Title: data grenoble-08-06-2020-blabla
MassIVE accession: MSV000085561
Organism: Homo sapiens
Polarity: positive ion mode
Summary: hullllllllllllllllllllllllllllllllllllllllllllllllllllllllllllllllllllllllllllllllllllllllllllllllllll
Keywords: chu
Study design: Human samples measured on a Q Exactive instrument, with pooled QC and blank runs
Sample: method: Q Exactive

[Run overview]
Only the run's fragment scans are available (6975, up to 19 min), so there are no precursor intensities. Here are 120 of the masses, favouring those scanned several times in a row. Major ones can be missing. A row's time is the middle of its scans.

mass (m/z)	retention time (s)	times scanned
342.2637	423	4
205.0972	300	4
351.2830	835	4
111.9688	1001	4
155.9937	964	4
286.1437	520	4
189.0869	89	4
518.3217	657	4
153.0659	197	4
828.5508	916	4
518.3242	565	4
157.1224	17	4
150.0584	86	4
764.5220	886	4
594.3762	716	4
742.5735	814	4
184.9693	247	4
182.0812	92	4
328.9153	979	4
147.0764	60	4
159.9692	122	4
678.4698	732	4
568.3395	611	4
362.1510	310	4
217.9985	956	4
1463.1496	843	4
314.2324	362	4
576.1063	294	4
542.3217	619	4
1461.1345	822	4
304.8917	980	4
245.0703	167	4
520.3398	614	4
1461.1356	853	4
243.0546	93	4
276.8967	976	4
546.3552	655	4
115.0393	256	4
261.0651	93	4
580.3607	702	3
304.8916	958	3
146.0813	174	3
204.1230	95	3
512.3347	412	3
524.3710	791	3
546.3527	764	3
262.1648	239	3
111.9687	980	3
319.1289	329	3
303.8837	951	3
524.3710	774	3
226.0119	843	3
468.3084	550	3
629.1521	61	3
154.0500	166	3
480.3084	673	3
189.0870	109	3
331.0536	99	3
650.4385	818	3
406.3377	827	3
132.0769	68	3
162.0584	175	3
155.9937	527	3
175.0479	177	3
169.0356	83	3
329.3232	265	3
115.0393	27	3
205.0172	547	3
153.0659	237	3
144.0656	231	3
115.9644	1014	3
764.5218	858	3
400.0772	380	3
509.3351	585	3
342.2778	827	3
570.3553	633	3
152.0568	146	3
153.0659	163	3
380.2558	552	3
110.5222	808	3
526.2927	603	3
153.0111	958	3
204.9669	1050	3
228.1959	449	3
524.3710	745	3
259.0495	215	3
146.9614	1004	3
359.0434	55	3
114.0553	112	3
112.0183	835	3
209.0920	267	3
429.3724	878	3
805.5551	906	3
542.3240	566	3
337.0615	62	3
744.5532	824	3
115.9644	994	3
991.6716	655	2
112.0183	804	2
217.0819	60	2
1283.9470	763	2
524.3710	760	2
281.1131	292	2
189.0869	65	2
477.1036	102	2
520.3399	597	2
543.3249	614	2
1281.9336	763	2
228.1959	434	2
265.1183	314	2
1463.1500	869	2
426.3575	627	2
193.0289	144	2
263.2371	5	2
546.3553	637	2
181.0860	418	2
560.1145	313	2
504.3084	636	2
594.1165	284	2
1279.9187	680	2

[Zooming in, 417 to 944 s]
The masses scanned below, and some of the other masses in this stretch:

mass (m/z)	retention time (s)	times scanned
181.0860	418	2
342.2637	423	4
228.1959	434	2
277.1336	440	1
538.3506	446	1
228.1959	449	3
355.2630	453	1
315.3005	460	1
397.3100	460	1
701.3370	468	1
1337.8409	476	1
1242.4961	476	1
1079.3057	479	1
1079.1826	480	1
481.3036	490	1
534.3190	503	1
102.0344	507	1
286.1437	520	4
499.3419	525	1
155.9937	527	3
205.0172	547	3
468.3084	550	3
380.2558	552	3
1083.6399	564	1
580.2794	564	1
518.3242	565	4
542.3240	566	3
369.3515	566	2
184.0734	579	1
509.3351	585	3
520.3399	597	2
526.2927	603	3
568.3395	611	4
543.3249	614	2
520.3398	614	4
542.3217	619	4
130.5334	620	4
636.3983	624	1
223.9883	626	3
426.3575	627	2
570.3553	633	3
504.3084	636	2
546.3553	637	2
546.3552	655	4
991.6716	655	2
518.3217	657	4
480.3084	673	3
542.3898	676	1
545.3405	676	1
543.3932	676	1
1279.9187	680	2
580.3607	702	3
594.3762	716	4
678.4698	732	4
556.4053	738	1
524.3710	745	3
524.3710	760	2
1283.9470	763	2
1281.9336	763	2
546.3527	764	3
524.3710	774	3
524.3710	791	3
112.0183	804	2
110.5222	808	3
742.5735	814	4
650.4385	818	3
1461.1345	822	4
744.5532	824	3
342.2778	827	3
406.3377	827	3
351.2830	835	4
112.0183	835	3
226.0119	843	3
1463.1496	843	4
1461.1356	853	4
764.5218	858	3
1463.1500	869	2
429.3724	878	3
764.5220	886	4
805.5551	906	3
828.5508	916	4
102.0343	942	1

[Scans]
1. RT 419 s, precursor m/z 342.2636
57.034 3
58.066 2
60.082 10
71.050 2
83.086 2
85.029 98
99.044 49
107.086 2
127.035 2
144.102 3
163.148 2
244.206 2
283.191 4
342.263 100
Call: CAR 12:1, C19H35NO4, [M+H]+; acylcarnitine by its class-specific fragments. Double-bond position and branching are not determined.
Peaks: m/z 60.082 C3H10N+ | m/z 85.029 C4H5O2+ | m/z 99.044 C5H7O2+ | m/z 283.191 C16H27O4+ (C3H9N lost) | m/z 342.263 C19H36NO4+ precursor

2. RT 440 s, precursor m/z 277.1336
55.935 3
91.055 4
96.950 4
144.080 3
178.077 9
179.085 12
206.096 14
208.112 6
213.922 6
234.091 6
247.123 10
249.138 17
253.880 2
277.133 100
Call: The ion is C18H17N2O+.
Peaks: m/z 91.055 C7H7+ | m/z 178.077 C14H10+• | m/z 179.085 C14H11+ (C4H6N2O lost) | m/z 206.096 C15H12N+ (C3H5NO lost) | m/z 208.112 C15H14N+ (C3H3NO lost) | m/z 234.091 C16H12NO+ (C2H5N lost) | m/z 247.123 C17H15N2+ (CH2O lost) | m/z 277.133 C18H17N2O+ precursor

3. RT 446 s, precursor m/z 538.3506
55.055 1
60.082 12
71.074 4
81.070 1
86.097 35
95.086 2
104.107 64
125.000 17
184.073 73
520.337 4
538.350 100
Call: [M+H]+ of LPC 18:1;O, C26H52NO8P.
Peaks: m/z 60.082 C3H10N+ | m/z 86.097 C5H12N+ | m/z 104.107 C5H14NO+ | m/z 125.000 C2H6O4P+ | m/z 184.073 C5H15NO4P+ | m/z 538.350 C26H53NO8P+ precursor

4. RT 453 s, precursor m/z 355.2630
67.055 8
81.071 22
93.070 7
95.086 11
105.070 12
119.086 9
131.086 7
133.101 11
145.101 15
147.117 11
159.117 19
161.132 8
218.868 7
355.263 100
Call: The ion is C24H35O2+. Class: Steroids and steroid derivatives.
Peaks: m/z 67.055 C5H7+ | m/z 81.071 C6H9+ | m/z 93.070 C7H9+ | m/z 95.086 C7H11+ | m/z 105.070 C8H9+ | m/z 119.086 C9H11+ | m/z 131.086 C10H11+ | m/z 133.101 C10H13+ | m/z 145.101 C11H13+ | m/z 147.117 C11H15+ | m/z 159.117 C12H15+ | m/z 161.132 C12H17+ | m/z 355.263 C24H35O2+ precursor
Candidates for C24H38O4 [M+H-2H2O]+, with the chance of each: Apocholic acid, CC(CCC(=O)O)C1CCC2=C3CCC4CC(O)CCC4(C)C3CC(O)C21C: 0.22 | CC(CCC(=O)O)C1CCC2C3C(O)CC4CCC=CC4(C)C3CC(O)C12C: 0.11 | none of these: 0.67

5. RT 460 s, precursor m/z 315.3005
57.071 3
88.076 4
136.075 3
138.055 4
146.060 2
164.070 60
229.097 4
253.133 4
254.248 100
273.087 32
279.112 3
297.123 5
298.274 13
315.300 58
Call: Ion C18H39N2O2+, likely [M+H]+ of C18H38N2O2; structure open.

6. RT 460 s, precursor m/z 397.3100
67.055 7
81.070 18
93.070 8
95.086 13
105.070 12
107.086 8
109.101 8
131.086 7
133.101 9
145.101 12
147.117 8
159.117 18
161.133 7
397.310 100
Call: The ion is C27H41O2+. Class: Steroids and steroid derivatives.
Peaks: m/z 67.055 C5H7+ | m/z 81.070 C6H9+ | m/z 93.070 C7H9+ | m/z 95.086 C7H11+ | m/z 105.070 C8H9+ | m/z 107.086 C8H11+ | m/z 109.101 C8H13+ | m/z 131.086 C10H11+ | m/z 133.101 C10H13+ | m/z 145.101 C11H13+ | m/z 147.117 C11H15+ | m/z 159.117 C12H15+ | m/z 161.133 C12H17+ | m/z 397.310 C27H41O2+ precursor
Candidates, with the chance of each: 3beta,7alpha-Dihydroxy-5-cholestenoate, CC(CCCC(C)C1CCC2C3C(O)C=C4CC(O)CCC4(C)C3CCC12C)C(=O)O as [M+H-2H2O]+: 0.22 | CC(CCCC(C)C1CCC2C3C=CC4=CC(O)CCC4(C)C3CCC12C)C(=O)O as [M+H-H2O]+: 0.04 | 3beta,4beta-dihydroxycholest-5-en-26-oate, CC(CCCC(C)C1CCC2C3CC=C4C(O)C(O)CCC4(C)C3CCC12C)C(=O)O as [M+H-2H2O]+: 0.04 | none of these: 0.70

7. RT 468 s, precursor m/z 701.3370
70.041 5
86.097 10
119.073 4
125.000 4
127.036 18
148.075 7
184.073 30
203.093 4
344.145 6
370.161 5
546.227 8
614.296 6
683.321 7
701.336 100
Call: Level 4: C37H42F2N8O4 | [M+H]+.
Peaks: m/z 86.097 C5H12N+ | m/z 127.036 C7H5F2+ | m/z 203.093 C10H11N4O+ | m/z 614.296 C35H38F2N5O3+ (C2H5N3O lost) | m/z 701.336 C37H43F2N8O4+ precursor

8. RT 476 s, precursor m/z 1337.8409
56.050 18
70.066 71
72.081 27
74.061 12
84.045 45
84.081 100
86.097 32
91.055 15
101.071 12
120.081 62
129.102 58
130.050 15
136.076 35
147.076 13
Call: Low-mass fragments fit 136.076 C8H10NO+, 130.050 C5H8NO3+, 129.102 C6H13N2O+, 120.081 C8H10N+, 101.071 C4H9N2O+, 91.055 C7H7+, 86.097 C5H12N+, 84.081 C5H10N+, 84.045 C4H6NO+, 74.061 C3H8NO+, 72.081 C4H10N+, 70.066 C4H8N+.

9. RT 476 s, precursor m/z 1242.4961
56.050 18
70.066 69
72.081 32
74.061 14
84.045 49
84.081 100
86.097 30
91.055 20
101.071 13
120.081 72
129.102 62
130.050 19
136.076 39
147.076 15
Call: Low-mass fragments fit 136.076 C8H10NO+, 130.050 C5H8NO3+, 129.102 C6H13N2O+, 120.081 C8H10N+, 101.071 C4H9N2O+, 91.055 C7H7+, 86.097 C5H12N+, 84.081 C5H10N+, 84.045 C4H6NO+, 74.061 C3H8NO+, 72.081 C4H10N+, 70.066 C4H8N+.

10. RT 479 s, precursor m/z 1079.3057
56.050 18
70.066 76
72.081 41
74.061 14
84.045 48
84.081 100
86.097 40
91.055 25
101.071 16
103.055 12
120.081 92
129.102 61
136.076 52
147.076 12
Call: Low-mass fragments fit 129.102 C6H13N2O+, 120.081 C8H10N+, 103.055 C8H7+, 101.071 C4H9N2O+, 91.055 C7H7+, 86.097 C5H12N+, 84.081 C5H10N+, 84.045 C4H6NO+, 74.061 C3H8NO+, 72.081 C4H10N+, 70.066 C4H8N+.

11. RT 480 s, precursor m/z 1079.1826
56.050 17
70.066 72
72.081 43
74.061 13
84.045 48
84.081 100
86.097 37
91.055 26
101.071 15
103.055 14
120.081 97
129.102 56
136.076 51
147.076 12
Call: Low-mass fragments fit 136.076 C8H10NO+, 129.102 C6H13N2O+, 120.081 C8H10N+, 103.055 C8H7+, 101.071 C4H9N2O+, 91.055 C7H7+, 86.097 C5H12N+, 84.081 C5H10N+, 84.045 C4H6NO+, 74.061 C3H8NO+, 72.081 C4H10N+, 70.066 C4H8N+.

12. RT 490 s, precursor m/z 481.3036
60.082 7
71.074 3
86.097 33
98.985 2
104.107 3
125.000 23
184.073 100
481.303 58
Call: Formula candidates: C27H42N2NaO4+ 0.10. Low-mass fragments fit 86.097 C5H12N+.

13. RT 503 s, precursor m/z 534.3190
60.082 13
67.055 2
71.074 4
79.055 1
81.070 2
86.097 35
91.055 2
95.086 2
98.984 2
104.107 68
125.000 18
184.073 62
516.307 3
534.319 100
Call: Likely the lipid PC 18:2 (C26H48NO8P, [M+H]+).
Peaks: m/z 60.082 C3H10N+ | m/z 86.097 C5H12N+ | m/z 104.107 C5H14NO+ | m/z 125.000 C2H6O4P+ | m/z 184.073 C5H15NO4P+ | m/z 534.319 C26H49NO8P+ precursor

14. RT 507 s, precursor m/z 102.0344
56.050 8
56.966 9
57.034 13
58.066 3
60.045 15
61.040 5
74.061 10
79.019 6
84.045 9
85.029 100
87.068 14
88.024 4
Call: Unknown.

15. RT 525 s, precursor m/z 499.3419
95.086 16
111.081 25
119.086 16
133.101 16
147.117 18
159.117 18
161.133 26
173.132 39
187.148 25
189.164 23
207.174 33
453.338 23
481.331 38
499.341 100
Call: Ion C31H47O5+, likely [M+H]+ of C31H46O5; structure open.
Peaks: m/z 95.086 C7H11+ | m/z 111.081 C7H11O+ | m/z 119.086 C9H11+ | m/z 133.101 C10H13+ | m/z 147.117 C11H15+ | m/z 159.117 C12H15+ | m/z 161.133 C12H17+ | m/z 173.132 C13H17+ | m/z 189.164 C14H21+ | m/z 453.338 C30H45O3+ (CH2O2 lost) | m/z 499.341 C31H47O5+ precursor

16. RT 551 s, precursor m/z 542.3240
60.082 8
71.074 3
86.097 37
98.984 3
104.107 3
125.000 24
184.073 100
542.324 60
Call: lysophosphatidylcholine; LPC 20:5; C28H48NO7P; [M+H]+. The chain is known only by its carbons and double bonds.
Peaks: m/z 60.082 C3H10N+ | m/z 86.097 C5H12N+ | m/z 125.000 C2H6O4P+ | m/z 184.073 C5H15NO4P+ | m/z 542.324 C28H49NO7P+ precursor

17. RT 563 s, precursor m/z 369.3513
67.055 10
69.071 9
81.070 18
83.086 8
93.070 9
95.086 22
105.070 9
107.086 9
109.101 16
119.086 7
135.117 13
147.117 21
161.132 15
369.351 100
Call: Low-mass fragments fit 119.086 C9H11+, 109.101 C8H13+, 107.086 C8H11+, 105.070 C8H9+, 95.086 C7H11+, 93.070 C7H9+, 83.086 C6H11+, 81.070 C6H9+, 69.071 C5H9+, 67.055 C5H7+.

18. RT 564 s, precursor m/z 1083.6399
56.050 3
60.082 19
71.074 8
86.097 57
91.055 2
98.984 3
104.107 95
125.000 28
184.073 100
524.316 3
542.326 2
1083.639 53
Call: This mass peaks at the same time as that of scan 16, and together they fit one molecule, C28H48NO7P, as [M+H]+ there and [2M+H]+ here. That would make the ion C56H97N2O14P2+.
Peaks: m/z 60.082 C3H10N+ | m/z 86.097 C5H12N+ | m/z 104.107 C5H14NO+ | m/z 125.000 C2H6O4P+ | m/z 184.073 C5H15NO4P+ | m/z 1083.639 C56H97N2O14P2+ precursor

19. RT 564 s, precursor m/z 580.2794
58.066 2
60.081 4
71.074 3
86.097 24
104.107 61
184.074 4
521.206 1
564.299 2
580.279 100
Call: This mass peaks at the same time as that of scan 16, and the two masses fit one molecule, C28H48NO7P, as [M+H]+ there and [M+K]+ here. Tentatively the lipid LPC 20:5 (C28H48NO7P, [M+K]+).
Peaks: m/z 60.081 C3H10N+ | m/z 86.097 C5H12N+ | m/z 104.107 C5H14NO+ | m/z 580.279 C28H48KNO7P+ precursor

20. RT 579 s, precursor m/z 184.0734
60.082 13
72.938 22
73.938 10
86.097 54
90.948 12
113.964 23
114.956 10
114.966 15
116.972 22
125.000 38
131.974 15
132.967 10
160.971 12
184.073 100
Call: The ion is C5H15NO4P+. May be an in-source fragment.

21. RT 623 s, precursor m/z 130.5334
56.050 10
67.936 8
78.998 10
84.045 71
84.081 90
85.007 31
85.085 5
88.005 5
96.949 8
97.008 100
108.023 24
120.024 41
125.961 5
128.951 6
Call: No confident match or formula.

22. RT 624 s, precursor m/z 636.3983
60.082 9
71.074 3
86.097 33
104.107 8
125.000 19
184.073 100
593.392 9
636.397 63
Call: Low-mass fragments fit 104.107 C5H14NO+, 86.097 C5H12N+.

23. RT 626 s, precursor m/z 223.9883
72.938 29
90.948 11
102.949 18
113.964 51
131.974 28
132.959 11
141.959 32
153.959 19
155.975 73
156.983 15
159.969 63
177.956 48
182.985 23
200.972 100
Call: Reads as inorganic or metal-containing ion.

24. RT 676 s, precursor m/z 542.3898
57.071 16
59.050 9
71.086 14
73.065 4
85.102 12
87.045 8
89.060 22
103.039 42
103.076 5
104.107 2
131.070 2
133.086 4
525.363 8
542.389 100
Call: [M+NH4]+ of C26H52O10; a weak lead is CCCCCCCCCCOCCOCCOCCOCCOCCOCCOCCOCC(=O)O or something close to it. Class: Carboxylic acids and derivatives.
Peaks: m/z 57.071 C4H9+ | m/z 59.050 C3H7O+ | m/z 71.086 C5H11+ | m/z 73.065 C4H9O+ | m/z 85.102 C6H13+ | m/z 87.045 C4H7O2+ | m/z 89.060 C4H9O2+ | m/z 103.039 C4H7O3+ | m/z 103.076 C5H11O2+ | m/z 131.070 C6H11O3+ | m/z 133.086 C6H13O3+ | m/z 542.389 C26H56NO10+ precursor

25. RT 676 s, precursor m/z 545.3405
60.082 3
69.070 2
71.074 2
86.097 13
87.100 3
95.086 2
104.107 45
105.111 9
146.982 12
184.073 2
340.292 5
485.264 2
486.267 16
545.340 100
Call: Tentatively the lipid LPC 18:1 (C26H52NO7P, [M+Na]+). What was isolated is the M+1 isotope of that ion.

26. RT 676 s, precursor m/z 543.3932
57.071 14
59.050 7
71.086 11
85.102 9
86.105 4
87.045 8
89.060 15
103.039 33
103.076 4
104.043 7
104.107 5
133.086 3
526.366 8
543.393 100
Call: Tentative composition C26H56NO10+. What was isolated is the M+1 isotope of that ion.

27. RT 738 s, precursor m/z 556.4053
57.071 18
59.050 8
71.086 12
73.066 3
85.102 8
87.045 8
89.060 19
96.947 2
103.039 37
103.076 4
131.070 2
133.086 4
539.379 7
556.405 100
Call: [M+NH4]+ of C27H54O10; probably CCCCCCCCCCCOCCOCCOCCOCCOCCOCCOCCOCC(=O)O or a near isomer. Class: Carboxylic acids and derivatives.
Peaks: m/z 57.071 C4H9+ | m/z 59.050 C3H7O+ | m/z 71.086 C5H11+ | m/z 73.066 C4H9O+ | m/z 85.102 C6H13+ | m/z 87.045 C4H7O2+ | m/z 89.060 C4H9O2+ | m/z 103.039 C4H7O3+ | m/z 103.076 C5H11O2+ | m/z 131.070 C6H11O3+ | m/z 133.086 C6H13O3+ | m/z 556.405 C27H58NO10+ precursor

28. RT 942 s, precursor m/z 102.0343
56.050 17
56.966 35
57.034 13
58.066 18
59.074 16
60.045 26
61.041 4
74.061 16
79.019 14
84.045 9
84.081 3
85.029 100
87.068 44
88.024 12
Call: Unknown.

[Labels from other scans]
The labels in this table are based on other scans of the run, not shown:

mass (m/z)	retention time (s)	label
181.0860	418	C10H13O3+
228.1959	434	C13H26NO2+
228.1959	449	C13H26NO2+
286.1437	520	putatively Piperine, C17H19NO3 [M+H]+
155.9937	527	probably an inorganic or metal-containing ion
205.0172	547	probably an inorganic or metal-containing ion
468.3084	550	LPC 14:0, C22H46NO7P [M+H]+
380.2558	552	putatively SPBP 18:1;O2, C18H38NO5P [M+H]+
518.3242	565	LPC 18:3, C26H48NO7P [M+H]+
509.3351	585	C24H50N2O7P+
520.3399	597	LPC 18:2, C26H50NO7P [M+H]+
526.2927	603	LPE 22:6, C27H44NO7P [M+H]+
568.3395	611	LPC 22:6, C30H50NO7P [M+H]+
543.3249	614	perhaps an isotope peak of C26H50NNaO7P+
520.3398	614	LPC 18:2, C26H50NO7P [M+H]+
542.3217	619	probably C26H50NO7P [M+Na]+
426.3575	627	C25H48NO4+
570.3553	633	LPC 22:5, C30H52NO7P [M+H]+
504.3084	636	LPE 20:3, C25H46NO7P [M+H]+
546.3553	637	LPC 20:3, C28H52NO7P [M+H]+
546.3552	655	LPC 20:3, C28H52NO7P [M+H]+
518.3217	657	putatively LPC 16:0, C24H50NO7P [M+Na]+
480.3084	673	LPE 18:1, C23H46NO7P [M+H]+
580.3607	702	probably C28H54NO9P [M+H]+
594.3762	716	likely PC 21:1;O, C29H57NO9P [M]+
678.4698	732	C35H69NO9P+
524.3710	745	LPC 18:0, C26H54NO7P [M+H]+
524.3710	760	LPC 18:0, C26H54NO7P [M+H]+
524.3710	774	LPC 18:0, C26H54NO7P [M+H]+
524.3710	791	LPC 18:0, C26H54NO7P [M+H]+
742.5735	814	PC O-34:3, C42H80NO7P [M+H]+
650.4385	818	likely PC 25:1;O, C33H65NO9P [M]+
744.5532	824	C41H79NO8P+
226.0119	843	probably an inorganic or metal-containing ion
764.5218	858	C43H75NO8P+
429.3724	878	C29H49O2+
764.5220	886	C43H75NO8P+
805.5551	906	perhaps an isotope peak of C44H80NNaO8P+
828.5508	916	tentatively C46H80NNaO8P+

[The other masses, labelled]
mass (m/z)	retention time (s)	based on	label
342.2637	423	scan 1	CAR 12:1, C19H35NO4 [M+H]+
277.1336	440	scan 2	C18H17N2O+
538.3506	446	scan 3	LPC 18:1;O, C26H52NO8P [M+H]+
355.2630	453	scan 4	C24H35O2+
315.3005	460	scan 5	probably C18H38N2O2 [M+H]+
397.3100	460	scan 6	C27H41O2+
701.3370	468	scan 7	probably C37H42F2N8O4 [M+H]+
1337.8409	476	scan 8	unknown
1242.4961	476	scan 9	unknown
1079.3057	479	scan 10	unknown
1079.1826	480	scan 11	unknown
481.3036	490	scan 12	unknown
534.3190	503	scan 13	likely PC 18:2, C26H48NO8P [M+H]+
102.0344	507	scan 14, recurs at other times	unknown (perhaps background, or a peak's tail)
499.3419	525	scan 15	probably C31H46O5 [M+H]+
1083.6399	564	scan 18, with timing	probably [2M+H]+ of the molecule that gives 542.3240 (LPC 20:5)
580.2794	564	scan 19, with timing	probably [M+K]+ of the molecule that gives 542.3240 (LPC 20:5)
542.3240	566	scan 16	LPC 20:5, C28H48NO7P [M+H]+
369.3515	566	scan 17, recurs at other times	unknown (perhaps background, or a peak's tail)
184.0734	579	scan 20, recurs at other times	probably C5H15NO4P+ (perhaps background, or a peak's tail)
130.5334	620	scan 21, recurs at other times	unknown (perhaps background, or a peak's tail)
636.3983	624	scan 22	unknown
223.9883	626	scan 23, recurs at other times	probably an inorganic or metal-containing ion (perhaps background, or a peak's tail)
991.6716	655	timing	probably [2M+H]+ of the molecule that gives 518.3217 (putatively LPC 16:0)
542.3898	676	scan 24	tentatively CCCCCCCCCCOCCOCCOCCOCCOCCOCCOCCOCC(=O)O or an isomer, C26H52O10 [M+NH4]+, usually a lab contaminant
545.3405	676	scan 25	perhaps an isotope peak of C26H52NNaO7P+
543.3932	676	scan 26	perhaps an isotope peak of C26H56NO10+
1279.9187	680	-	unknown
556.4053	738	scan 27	likely CCCCCCCCCCCOCCOCCOCCOCCOCCOCCOCCOCC(=O)O or an isomer, C27H54O10 [M+NH4]+, usually a lab contaminant
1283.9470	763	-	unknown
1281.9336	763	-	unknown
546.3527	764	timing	probably [M+Na]+ of the molecule that gives 524.3710 (LPC 18:0)
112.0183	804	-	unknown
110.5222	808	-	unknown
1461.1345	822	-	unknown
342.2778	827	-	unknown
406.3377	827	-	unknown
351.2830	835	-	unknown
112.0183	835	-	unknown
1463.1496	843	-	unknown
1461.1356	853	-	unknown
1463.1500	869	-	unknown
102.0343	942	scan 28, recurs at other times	unknown (perhaps background, or a peak's tail)

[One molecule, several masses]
- At 566 s, 3 masses probably come from one molecule, LPC 20:5 (C28H48NO7P): 542.3240 [M+H]+, 580.2794 [M+K]+ and 1083.6399 [2M+H]+.
- At 657 s, 2 masses probably come from one molecule, putatively LPC 16:0 (C24H50NO7P): 518.3217 [M+Na]+ and 991.6716 [2M+H]+.
- At 760 s, 2 masses probably come from one molecule, LPC 18:0 (C26H54NO7P): 524.3710 [M+H]+ and 546.3527 [M+Na]+.